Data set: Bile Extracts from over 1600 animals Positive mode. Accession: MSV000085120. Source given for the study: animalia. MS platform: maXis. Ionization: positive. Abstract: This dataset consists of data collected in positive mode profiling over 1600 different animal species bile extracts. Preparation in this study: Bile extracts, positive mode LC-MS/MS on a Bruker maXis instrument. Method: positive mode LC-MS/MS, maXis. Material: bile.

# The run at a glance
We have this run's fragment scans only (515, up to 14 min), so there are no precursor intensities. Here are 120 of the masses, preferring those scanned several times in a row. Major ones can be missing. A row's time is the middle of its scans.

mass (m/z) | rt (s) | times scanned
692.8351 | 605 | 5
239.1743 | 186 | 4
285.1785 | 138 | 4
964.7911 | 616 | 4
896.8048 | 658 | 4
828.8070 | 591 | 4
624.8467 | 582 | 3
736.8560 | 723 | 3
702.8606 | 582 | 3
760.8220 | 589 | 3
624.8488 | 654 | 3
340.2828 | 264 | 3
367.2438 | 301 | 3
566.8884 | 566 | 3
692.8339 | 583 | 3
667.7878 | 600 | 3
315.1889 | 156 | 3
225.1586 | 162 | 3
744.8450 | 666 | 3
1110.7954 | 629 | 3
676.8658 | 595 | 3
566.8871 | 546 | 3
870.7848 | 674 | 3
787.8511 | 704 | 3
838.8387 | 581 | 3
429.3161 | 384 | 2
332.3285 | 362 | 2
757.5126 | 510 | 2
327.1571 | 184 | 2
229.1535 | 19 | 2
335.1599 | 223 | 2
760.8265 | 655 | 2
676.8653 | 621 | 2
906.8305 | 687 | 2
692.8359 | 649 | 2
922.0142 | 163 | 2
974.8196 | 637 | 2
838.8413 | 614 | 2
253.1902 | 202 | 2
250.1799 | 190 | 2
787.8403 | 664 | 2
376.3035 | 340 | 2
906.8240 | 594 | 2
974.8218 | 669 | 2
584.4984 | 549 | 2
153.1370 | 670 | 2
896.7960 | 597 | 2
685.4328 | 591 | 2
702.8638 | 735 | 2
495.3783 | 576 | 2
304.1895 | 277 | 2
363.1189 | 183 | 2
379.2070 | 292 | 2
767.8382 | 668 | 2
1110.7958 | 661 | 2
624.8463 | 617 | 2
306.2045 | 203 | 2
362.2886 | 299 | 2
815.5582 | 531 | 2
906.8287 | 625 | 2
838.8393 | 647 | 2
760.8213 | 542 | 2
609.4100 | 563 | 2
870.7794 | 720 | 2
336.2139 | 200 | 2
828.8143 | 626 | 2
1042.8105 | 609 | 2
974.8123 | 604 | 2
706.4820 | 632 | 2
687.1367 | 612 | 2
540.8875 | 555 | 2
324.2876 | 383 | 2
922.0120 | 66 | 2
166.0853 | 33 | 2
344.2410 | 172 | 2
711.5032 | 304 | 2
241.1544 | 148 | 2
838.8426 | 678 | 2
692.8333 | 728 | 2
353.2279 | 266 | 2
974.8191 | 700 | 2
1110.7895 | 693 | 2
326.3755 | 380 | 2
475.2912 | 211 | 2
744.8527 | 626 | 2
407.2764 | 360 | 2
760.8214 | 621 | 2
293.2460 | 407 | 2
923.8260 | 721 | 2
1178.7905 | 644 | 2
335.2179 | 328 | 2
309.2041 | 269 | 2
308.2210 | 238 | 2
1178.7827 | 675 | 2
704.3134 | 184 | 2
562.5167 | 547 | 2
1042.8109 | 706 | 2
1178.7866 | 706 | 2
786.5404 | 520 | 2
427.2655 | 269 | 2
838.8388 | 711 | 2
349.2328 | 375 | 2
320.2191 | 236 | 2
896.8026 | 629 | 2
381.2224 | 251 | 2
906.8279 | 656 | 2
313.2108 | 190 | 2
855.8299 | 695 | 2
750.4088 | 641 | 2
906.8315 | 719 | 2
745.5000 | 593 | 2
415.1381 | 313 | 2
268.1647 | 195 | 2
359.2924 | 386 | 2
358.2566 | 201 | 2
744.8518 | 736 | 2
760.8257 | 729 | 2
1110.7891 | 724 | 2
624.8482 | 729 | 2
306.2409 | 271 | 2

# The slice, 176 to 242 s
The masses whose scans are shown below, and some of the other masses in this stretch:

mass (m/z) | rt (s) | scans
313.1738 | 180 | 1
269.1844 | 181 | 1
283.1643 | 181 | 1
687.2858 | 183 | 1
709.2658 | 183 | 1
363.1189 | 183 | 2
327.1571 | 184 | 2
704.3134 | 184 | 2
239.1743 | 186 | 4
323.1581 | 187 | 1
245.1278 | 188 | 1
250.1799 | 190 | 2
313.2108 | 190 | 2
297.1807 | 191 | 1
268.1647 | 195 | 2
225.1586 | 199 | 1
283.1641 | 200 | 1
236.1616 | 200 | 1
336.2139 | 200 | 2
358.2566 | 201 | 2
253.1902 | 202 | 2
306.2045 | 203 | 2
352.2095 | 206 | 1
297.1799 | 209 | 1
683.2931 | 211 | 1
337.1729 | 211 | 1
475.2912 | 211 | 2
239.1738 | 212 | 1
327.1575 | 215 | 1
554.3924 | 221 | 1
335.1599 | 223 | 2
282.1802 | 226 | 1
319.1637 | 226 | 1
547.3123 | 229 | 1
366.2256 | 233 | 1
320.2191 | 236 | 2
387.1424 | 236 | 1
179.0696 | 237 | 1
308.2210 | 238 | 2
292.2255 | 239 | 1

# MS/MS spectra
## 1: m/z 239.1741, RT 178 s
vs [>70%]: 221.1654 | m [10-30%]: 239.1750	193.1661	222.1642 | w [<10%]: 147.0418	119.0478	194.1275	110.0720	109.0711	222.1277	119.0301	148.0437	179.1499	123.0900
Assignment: C13H23N2O2+; most likely C13H22N2O2 as [M+H]+. No structure assigned.

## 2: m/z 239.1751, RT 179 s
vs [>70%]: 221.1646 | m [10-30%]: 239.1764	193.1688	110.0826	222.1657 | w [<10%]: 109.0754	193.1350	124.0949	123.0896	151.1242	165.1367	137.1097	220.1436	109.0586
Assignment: C13H23N2O2+; most likely C13H22N2O2 as [M+H]+. No structure assigned.
Peak formulas, by exact mass:
  109.0754 = C6H9N2+ (C7H14O2 lost)
  193.1688 = C12H21N2+ (CH2O2 lost)
  221.1646 = C13H21N2O+ (H2O lost)
  239.1764 = precursor

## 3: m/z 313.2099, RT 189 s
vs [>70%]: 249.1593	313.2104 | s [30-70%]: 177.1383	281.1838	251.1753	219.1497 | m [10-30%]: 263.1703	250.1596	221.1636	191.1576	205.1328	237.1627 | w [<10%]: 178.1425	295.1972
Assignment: Mass differences fit CH4O to 281.1838. Candidate ion formulas, none certain: C16H29N2O4+ 0.56. The first would be C16H28N2O4 as [M+H]+. Under C16H29N2O4+: fragments: 295.1972 C16H27N2O3+, 281.1838 C15H25N2O3+, 251.1753 C14H23N2O2+, 249.1593 C14H21N2O2+, 221.1636 C13H21N2O+, 219.1497 C13H19N2O+, 177.1383 C11H17N2+.

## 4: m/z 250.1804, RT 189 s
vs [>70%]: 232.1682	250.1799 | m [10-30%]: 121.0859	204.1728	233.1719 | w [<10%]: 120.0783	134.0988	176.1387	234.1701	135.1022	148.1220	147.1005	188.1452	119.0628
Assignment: Ion formula probably C15H24NO2+. This scan alone may not settle the call.
Peak formulas, by exact mass:
  204.1728 = C14H22N+ (CH2O2 lost)
  232.1682 = C15H22NO+ (H2O lost)
  250.1799 = precursor

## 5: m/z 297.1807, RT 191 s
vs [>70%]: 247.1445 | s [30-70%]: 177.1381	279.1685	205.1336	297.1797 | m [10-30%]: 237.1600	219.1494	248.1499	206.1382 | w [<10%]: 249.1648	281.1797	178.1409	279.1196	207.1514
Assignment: C15H25N2O4+; most likely C15H24N2O4 as [M+H]+. No structure assigned.
Peak formulas, by exact mass:
  177.1381 = C11H17N2+ (C4H8O4 lost)
  205.1336 = C12H17N2O+ (C3H8O3 lost)
  219.1494 = C13H19N2O+ (C2H6O3 lost)
  237.1600 = C13H21N2O2+ (C2H4O2 lost)
  247.1445 = C14H19N2O2+
  279.1685 = C15H23N2O3+ (H2O lost)
  297.1797 = precursor

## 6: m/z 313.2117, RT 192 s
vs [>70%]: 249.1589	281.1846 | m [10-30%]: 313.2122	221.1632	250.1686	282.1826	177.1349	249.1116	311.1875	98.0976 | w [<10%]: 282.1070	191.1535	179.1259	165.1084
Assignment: Mass differences fit CH4O to 281.1846. Candidate ion formulas, none certain: C16H29N2O4+ 0.32.

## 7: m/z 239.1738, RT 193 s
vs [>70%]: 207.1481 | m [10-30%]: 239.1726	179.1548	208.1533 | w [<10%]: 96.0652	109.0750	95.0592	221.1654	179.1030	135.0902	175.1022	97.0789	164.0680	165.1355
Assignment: Mass differences fit CH4O to 207.1481. Candidate ion formulas, none certain: C13H23N2O2+ 0.80. The first would be C13H22N2O2 as [M+H]+. Under C13H23N2O2+: fragment formulas: 221.1654 C13H21N2O+, 207.1481 C12H19N2O+, 109.0750 C6H9N2+, 95.0592 C5H7N2+.

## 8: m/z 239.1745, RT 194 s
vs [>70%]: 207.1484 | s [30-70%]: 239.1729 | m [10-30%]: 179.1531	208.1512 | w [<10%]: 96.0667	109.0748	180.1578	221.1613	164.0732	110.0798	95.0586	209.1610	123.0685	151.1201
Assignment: C13H23N2O2+; most likely C13H22N2O2 as [M+H]+. No structure assigned.
Peak formulas, by exact mass:
  109.0748 = C6H9N2+ (C7H14O2 lost)
  179.1531 = C11H19N2+ (C2H4O2 lost)
  207.1484 = C12H19N2O+ (CH4O lost)
  239.1729 = precursor

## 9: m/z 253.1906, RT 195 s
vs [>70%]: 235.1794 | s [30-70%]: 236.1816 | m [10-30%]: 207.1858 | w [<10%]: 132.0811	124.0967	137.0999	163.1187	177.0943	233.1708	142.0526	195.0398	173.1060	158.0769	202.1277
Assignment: Mass differences fit H2O to 235.1794, CH2O2 to 207.1858.

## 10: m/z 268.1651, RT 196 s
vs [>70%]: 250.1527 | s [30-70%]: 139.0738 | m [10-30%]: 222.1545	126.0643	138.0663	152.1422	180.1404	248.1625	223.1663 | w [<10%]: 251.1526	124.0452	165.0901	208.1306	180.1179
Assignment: C13H22N3O3+; most likely C13H21N3O3 as [M+H]+. No structure assigned.
Peak formulas, by exact mass:
  126.0643 = C5H8N3O+ (C8H14O2 lost)
  139.0738 = C8H11O2+ (C5H11N3O lost)
  152.1422 = C10H18N+ (C3H4N2O3 lost)
  165.0901 = C10H13O2+ (C3H9N3O lost)
  208.1306 = C12H18NO2+ (CH4N2O lost)
  250.1527 = C13H20N3O2+ (H2O lost)

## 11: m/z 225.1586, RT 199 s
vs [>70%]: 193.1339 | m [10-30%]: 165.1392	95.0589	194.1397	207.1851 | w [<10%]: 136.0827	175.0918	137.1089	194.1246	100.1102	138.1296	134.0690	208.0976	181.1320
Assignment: Ion formula probably C12H21N2O2+. Another ion of the same compound would help confirm this.
Peak formulas, by exact mass:
  95.0589 = C5H7N2+ (C7H14O2 lost)
  100.1102 = C6H14N+ (C6H7NO2 lost)
  181.1320 = C10H17N2O+ (C2H4O lost)
  193.1339 = C11H17N2O+ (CH4O lost)

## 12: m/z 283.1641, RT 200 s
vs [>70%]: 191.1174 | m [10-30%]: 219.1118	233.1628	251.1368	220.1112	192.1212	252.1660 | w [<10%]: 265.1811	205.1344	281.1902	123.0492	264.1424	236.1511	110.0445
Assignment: Mass differences fit CH4O to 251.1368. Candidate ion formulas, none certain: C14H23N2O4+ 0.26.

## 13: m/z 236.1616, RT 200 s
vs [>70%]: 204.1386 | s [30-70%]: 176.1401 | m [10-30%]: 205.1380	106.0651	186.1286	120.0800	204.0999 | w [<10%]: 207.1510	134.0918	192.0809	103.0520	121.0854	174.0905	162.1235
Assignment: Mass differences fit C2H4O2 to 176.1401. Low-mass fragments fit 120.0800 C8H10N+.

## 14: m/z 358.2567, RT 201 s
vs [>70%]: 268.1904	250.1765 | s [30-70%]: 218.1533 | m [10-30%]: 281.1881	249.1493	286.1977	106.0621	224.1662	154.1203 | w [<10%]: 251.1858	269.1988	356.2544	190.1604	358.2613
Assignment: Candidate ion formulas, none certain: C19H36NO5+ 0.38.

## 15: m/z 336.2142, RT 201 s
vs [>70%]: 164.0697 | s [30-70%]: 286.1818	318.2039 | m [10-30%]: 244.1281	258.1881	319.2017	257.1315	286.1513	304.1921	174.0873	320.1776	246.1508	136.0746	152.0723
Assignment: Mass differences fit H2O to 318.2039.

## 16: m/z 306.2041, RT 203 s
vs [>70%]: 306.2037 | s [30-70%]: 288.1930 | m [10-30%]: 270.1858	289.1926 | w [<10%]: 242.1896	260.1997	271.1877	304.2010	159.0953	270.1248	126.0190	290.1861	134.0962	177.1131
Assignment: C18H28NO3+; most likely C18H27NO3 as [M+H]+. No structure assigned.
Peak formulas, by exact mass:
  126.0190 = C5H4NO3+ (C13H24 lost)
  242.1896 = C17H24N+ (CH2O2 + H2O lost)
  260.1997 = C17H26NO+ (CH2O2 lost)
  270.1858 = C18H24NO+ (2 H2O lost)
  288.1930 = C18H26NO2+ (H2O lost)

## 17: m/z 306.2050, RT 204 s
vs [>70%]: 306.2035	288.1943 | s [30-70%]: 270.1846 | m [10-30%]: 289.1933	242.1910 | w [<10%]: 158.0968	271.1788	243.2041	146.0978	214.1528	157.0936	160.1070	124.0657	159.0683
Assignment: C18H28NO3+; most likely C18H27NO3 as [M+H]+. No structure assigned.
Peak formulas, by exact mass:
  158.0968 = C11H12N+ (C7H16O3 lost)
  270.1846 = C18H24NO+ (2 H2O lost)
  288.1943 = C18H26NO2+ (H2O lost)
  306.2035 = precursor

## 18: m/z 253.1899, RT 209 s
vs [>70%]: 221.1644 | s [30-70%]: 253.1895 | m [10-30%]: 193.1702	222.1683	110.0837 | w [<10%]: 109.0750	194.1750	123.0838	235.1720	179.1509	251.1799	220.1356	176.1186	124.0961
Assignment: Mass differences fit CH4O to 221.1644. Candidate ion formulas, none certain: C14H25N2O2+ 0.52. Under C14H25N2O2+: peaks explained: 221.1644 C13H21N2O+, 193.1702 C12H21N2+, 109.0750 C6H9N2+.

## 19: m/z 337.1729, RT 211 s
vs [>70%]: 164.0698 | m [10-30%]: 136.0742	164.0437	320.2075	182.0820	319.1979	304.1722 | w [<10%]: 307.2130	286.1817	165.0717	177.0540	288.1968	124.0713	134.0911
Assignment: Composition C15H26N2NaO5+; not identified further. Another ion of the same compound would help confirm this.
Peak formulas, by exact mass:
  124.0713 = C5H11NNaO+
  136.0742 = C8H10NO+
  164.0698 = C9H10NO2+
  177.0540 = C10H9O3+

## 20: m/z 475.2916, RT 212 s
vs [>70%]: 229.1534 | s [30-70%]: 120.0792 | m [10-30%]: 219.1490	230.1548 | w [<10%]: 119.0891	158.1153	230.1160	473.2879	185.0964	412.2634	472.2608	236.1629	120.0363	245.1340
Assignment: C25H39N4O5+; most likely C25H38N4O5 as [M+H]+. No structure assigned.
Peak formulas, by exact mass:
  120.0792 = C8H10N+
  219.1490 = C13H19N2O+
  229.1534 = C11H21N2O3+
Possible structures for C25H38N4O5 [M+H]+ (probability):
  CCC(C)C(NC(=O)C1CCCN1C(=O)C(Cc1ccccc1)NC(=O)C(N)C(C)C)C(=O)O (in silico) 0.12
  CC(C)CC(NC(=O)C1CCCN1C(=O)C(Cc1ccccc1)NC(=O)C(N)C(C)C)C(=O)O (in silico) 0.05
  none of these 0.83

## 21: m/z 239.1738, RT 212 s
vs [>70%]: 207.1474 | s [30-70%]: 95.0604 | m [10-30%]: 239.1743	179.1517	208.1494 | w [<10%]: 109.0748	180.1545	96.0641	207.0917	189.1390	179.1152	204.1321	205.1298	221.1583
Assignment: C13H23N2O2+; most likely C13H22N2O2 as [M+H]+. No structure assigned.
Peak formulas, by exact mass:
  95.0604 = C5H7N2+ (C8H16O2 lost)
  109.0748 = C6H9N2+ (C7H14O2 lost)
  179.1517 = C11H19N2+ (C2H4O2 lost)
  207.1474 = C12H19N2O+ (CH4O lost)
  239.1743 = precursor

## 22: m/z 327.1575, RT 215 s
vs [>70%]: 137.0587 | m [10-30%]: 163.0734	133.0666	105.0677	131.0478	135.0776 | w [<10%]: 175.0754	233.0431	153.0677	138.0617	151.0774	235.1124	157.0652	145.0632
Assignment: Composition C20H23O4+; not identified further.
Peak formulas, by exact mass:
  105.0677 = C8H9+
  131.0478 = C9H7O+ (C11H16O3 lost)
  137.0587 = C8H9O2+ (C12H14O2 lost)
  145.0632 = C10H9O+ (C10H14O3 lost)
  153.0677 = C12H9+ (C8H14O4 lost)
  163.0734 = C10H11O2+ (C10H12O2 lost)
  175.0754 = C11H11O2+ (C9H12O2 lost)
  235.1124 = C17H15O+ (C3H8O3 lost)

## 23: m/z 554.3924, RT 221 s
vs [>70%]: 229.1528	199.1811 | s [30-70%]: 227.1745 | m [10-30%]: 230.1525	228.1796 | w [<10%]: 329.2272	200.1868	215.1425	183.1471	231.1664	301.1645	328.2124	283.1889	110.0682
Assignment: C28H52N5O6+; most likely C28H51N5O6 as [M+H]+. No structure assigned. Class: Polypeptides.
Peak formulas, by exact mass:
  183.1471 = C10H19N2O+
  215.1425 = C15H19O+
  227.1745 = C12H23N2O2+
  229.1528 = C11H21N2O3+
  230.1525 = C15H20NO+
  328.2124 = C17H30NO5+
  329.2272 = C18H33O5+

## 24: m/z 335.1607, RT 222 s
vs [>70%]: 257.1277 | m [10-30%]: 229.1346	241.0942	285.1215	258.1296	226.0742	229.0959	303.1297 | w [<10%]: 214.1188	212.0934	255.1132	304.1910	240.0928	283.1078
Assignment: C17H23N2O5+; most likely C17H22N2O5 as [M+H]+. No structure assigned.
Peak formulas, by exact mass:
  229.0959 = C13H13N2O2+ (C4H10O3 lost)
  241.0942 = C14H13N2O2+
  255.1132 = C15H15N2O2+
  257.1277 = C15H17N2O2+ (C2H6O3 lost)
  283.1078 = C16H15N2O3+
  285.1215 = C16H17N2O3+
  303.1297 = C16H19N2O4+ (CH4O lost)

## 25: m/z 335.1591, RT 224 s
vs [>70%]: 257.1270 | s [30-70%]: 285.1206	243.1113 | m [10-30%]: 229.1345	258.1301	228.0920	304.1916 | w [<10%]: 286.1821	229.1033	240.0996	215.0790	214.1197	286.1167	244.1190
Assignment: C17H23N2O5+; most likely C17H22N2O5 as [M+H]+. No structure assigned.
Peak formulas, by exact mass:
  214.1197 = C14H16NO+ (C3H7NO4 lost)
  215.0790 = C12H11N2O2+ (C5H12O3 lost)
  229.1033 = C11H17O5+ (C6H6N2 lost)
  240.0996 = C15H14NO2+
  243.1113 = C14H15N2O2+ (C3H8O3 lost)
  257.1270 = C15H17N2O2+ (C2H6O3 lost)
  285.1206 = C16H17N2O3+

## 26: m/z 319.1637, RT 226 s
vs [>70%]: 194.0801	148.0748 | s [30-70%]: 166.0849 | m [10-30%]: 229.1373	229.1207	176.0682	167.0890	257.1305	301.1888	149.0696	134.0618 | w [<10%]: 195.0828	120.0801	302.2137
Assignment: C17H23N2O4+; most likely C17H22N2O4 as [M+H]+. No structure assigned. This scan alone may not settle the call.
Peak formulas, by exact mass:
  120.0801 = C8H10N+ (C9H13NO4 lost)
  148.0748 = C9H10NO+ (C8H13NO3 lost)
  149.0696 = C8H9N2O+ (C9H14O3 lost)
  166.0849 = C9H12NO2+ (C8H11NO2 lost)
  176.0682 = C10H10NO2+ (C7H13NO2 lost)
  194.0801 = C10H12NO3+ (C7H11NO lost)
  229.1207 = C15H17O2+ (C2H6N2O2 lost)

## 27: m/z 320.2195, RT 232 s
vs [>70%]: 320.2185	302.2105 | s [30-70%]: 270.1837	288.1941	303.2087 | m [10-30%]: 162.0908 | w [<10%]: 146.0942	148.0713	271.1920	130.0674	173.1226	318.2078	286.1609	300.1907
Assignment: Ion formula probably C19H30NO3+.
Peak formulas, by exact mass:
  146.0942 = C10H12N+ (C9H18O3 lost)
  162.0908 = C10H12NO+ (C9H18O2 lost)
  270.1837 = C18H24NO+
  288.1941 = C18H26NO2+ (CH4O lost)
  302.2105 = C19H28NO2+ (H2O lost)
  320.2185 = precursor
Possible structures for C19H29NO3 [M+H]+ (probability):
  Dihydrotetrabenazine, COc1cc2c(cc1OC)C1CC(O)C(CC(C)C)CN1CC2 0.11
  Penicolinate E, COC(=O)c1ccc(CCCCCCCCCCC(C)=O)cn1 0.05
  none of these 0.84

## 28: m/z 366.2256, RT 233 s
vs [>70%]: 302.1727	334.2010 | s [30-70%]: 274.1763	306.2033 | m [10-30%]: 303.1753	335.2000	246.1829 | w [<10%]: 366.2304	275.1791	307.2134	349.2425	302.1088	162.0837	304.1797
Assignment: C20H32NO5+; most likely C20H31NO5 as [M+H]+. No structure assigned.
Peak formulas, by exact mass:
  246.1829 = C16H24NO+ (C4H8O4 lost)
  274.1763 = C17H24NO2+ (C3H8O3 lost)
  302.1727 = C18H24NO3+
  306.2033 = C18H28NO3+ (C2H4O2 lost)
  334.2010 = C19H28NO4+ (CH4O lost)

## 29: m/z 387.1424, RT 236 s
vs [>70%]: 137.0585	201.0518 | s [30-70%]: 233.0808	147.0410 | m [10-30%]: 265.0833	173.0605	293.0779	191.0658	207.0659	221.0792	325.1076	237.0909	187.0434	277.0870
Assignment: C21H23O7+; most likely C21H22O7 as [M+H]+. No structure assigned.
Peak formulas, by exact mass:
  137.0585 = C8H9O2+
  201.0518 = C12H9O3+ (C9H14O4 lost)
  221.0792 = C12H13O4+ (C9H10O3 lost)
  233.0808 = C13H13O4+ (C8H10O3 lost)
  237.0909 = C16H13O2+ (C5H10O5 lost)
  265.0833 = C17H13O3+ (C4H10O4 lost)
  293.0779 = C18H13O4+
  325.1076 = C19H17O5+ (C2H6O2 lost)

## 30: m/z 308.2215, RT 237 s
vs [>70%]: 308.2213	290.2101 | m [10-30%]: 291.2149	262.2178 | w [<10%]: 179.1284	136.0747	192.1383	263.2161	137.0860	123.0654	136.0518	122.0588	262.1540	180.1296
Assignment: C18H30NO3+; most likely C18H29NO3 as [M+H]+. No structure assigned.
Peak formulas, by exact mass:
  136.0747 = C8H10NO+ (C10H20O2 lost)
  192.1383 = C12H18NO+ (C6H12O2 lost)
  290.2101 = C18H28NO2+ (H2O lost)
  308.2213 = precursor
Possible structures for C18H29NO3 [M+H]+ (probability):
  1-hydroxy-12-(5-hydroxy-6-methylpyridin-2-yl)dodecan-6-one, Cc1nc(CCCCCCC(=O)CCCCCO)ccc1O 0.06
  12-(4-hydroxyanilino)dodecanoic acid, O=C(O)CCCCCCCCCCCNc1ccc(O)cc1 0.04
  O=C(O)CC1(CN2CC3(CCCCC3)CC2=O)CCCCC1 0.03
  none of these 0.87

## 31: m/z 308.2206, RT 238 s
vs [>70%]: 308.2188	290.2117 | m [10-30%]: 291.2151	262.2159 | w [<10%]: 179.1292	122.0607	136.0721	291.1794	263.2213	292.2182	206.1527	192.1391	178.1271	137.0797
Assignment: C18H30NO3+; most likely C18H29NO3 as [M+H]+. No structure assigned.
Peak formulas, by exact mass:
  122.0607 = C7H8NO+ (C11H22O2 lost)
  262.2159 = C17H28NO+ (CH2O2 lost)
  290.2117 = C18H28NO2+ (H2O lost)
  308.2188 = precursor

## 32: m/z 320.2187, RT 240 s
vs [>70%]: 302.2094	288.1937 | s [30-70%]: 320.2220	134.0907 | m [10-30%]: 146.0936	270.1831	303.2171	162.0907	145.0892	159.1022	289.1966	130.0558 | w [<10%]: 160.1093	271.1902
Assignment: Ion formula probably C19H30NO3+. This scan alone may not settle the call.
Peak formulas, by exact mass:
  162.0907 = C10H12NO+ (C9H18O2 lost)
  270.1831 = C18H24NO+
  288.1937 = C18H26NO2+ (CH4O lost)
  302.2094 = C19H28NO2+ (H2O lost)
  320.2220 = precursor
Possible structures for C19H29NO3 [M+H]+ (probability):
  Dihydrotetrabenazine, COc1cc2c(cc1OC)C1CC(O)C(CC(C)C)CN1CC2 0.08
  Penicolinate E, COC(=O)c1ccc(CCCCCCCCCCC(C)=O)cn1 0.04
  none of these 0.88

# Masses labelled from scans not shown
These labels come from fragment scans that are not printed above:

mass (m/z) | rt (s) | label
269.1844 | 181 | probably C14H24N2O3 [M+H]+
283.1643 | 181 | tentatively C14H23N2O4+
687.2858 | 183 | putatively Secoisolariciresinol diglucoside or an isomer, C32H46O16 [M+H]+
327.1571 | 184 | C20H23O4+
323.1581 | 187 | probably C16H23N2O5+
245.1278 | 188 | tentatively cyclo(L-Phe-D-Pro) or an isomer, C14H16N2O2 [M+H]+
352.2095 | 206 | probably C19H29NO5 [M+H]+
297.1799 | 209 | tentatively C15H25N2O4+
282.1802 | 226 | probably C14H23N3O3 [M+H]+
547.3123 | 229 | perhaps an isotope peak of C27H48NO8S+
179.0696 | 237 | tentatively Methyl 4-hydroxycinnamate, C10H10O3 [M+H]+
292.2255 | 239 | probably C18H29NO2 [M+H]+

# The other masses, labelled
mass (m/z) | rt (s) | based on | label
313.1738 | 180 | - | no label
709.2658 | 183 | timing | probably [M+Na]+ of the molecule that gives 687.2858 (putatively Secoisolariciresinol diglucoside or an isomer)
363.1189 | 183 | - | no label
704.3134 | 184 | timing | probably [M+NH4]+ of the molecule that gives 687.2858 (putatively Secoisolariciresinol diglucoside or an isomer)
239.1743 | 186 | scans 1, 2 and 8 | probably C13H22N2O2 [M+H]+
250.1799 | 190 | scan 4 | tentatively C15H24NO2+
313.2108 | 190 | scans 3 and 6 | no label
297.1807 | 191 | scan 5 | probably C15H24N2O4 [M+H]+
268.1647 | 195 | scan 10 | probably C13H21N3O3 [M+H]+
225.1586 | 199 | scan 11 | tentatively C12H21N2O2+
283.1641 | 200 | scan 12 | no label
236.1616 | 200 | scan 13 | no label
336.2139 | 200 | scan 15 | no label
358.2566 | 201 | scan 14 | no label
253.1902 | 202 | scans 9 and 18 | no label
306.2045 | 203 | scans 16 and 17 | probably C18H27NO3 [M+H]+
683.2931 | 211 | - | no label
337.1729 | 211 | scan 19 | probably C15H26N2NaO5+
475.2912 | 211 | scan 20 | probably C25H38N4O5 [M+H]+
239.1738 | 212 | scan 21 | probably C13H22N2O2 [M+H]+
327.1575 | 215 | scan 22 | C20H23O4+
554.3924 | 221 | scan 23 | probably C28H51N5O6 [M+H]+
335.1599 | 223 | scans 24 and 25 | probably C17H22N2O5 [M+H]+
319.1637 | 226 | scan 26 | probably C17H22N2O4 [M+H]+
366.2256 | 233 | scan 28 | probably C20H31NO5 [M+H]+
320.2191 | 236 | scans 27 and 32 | tentatively C19H30NO3+
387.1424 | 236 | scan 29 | probably C21H22O7 [M+H]+
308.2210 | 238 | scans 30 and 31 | probably C18H29NO3 [M+H]+

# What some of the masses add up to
- At 183 s, 3 masses probably come from one molecule, putatively Secoisolariciresinol diglucoside or an isomer (C32H46O16): 687.2858 [M+H]+, 709.2658 [M+Na]+ and 704.3134 [M+NH4]+.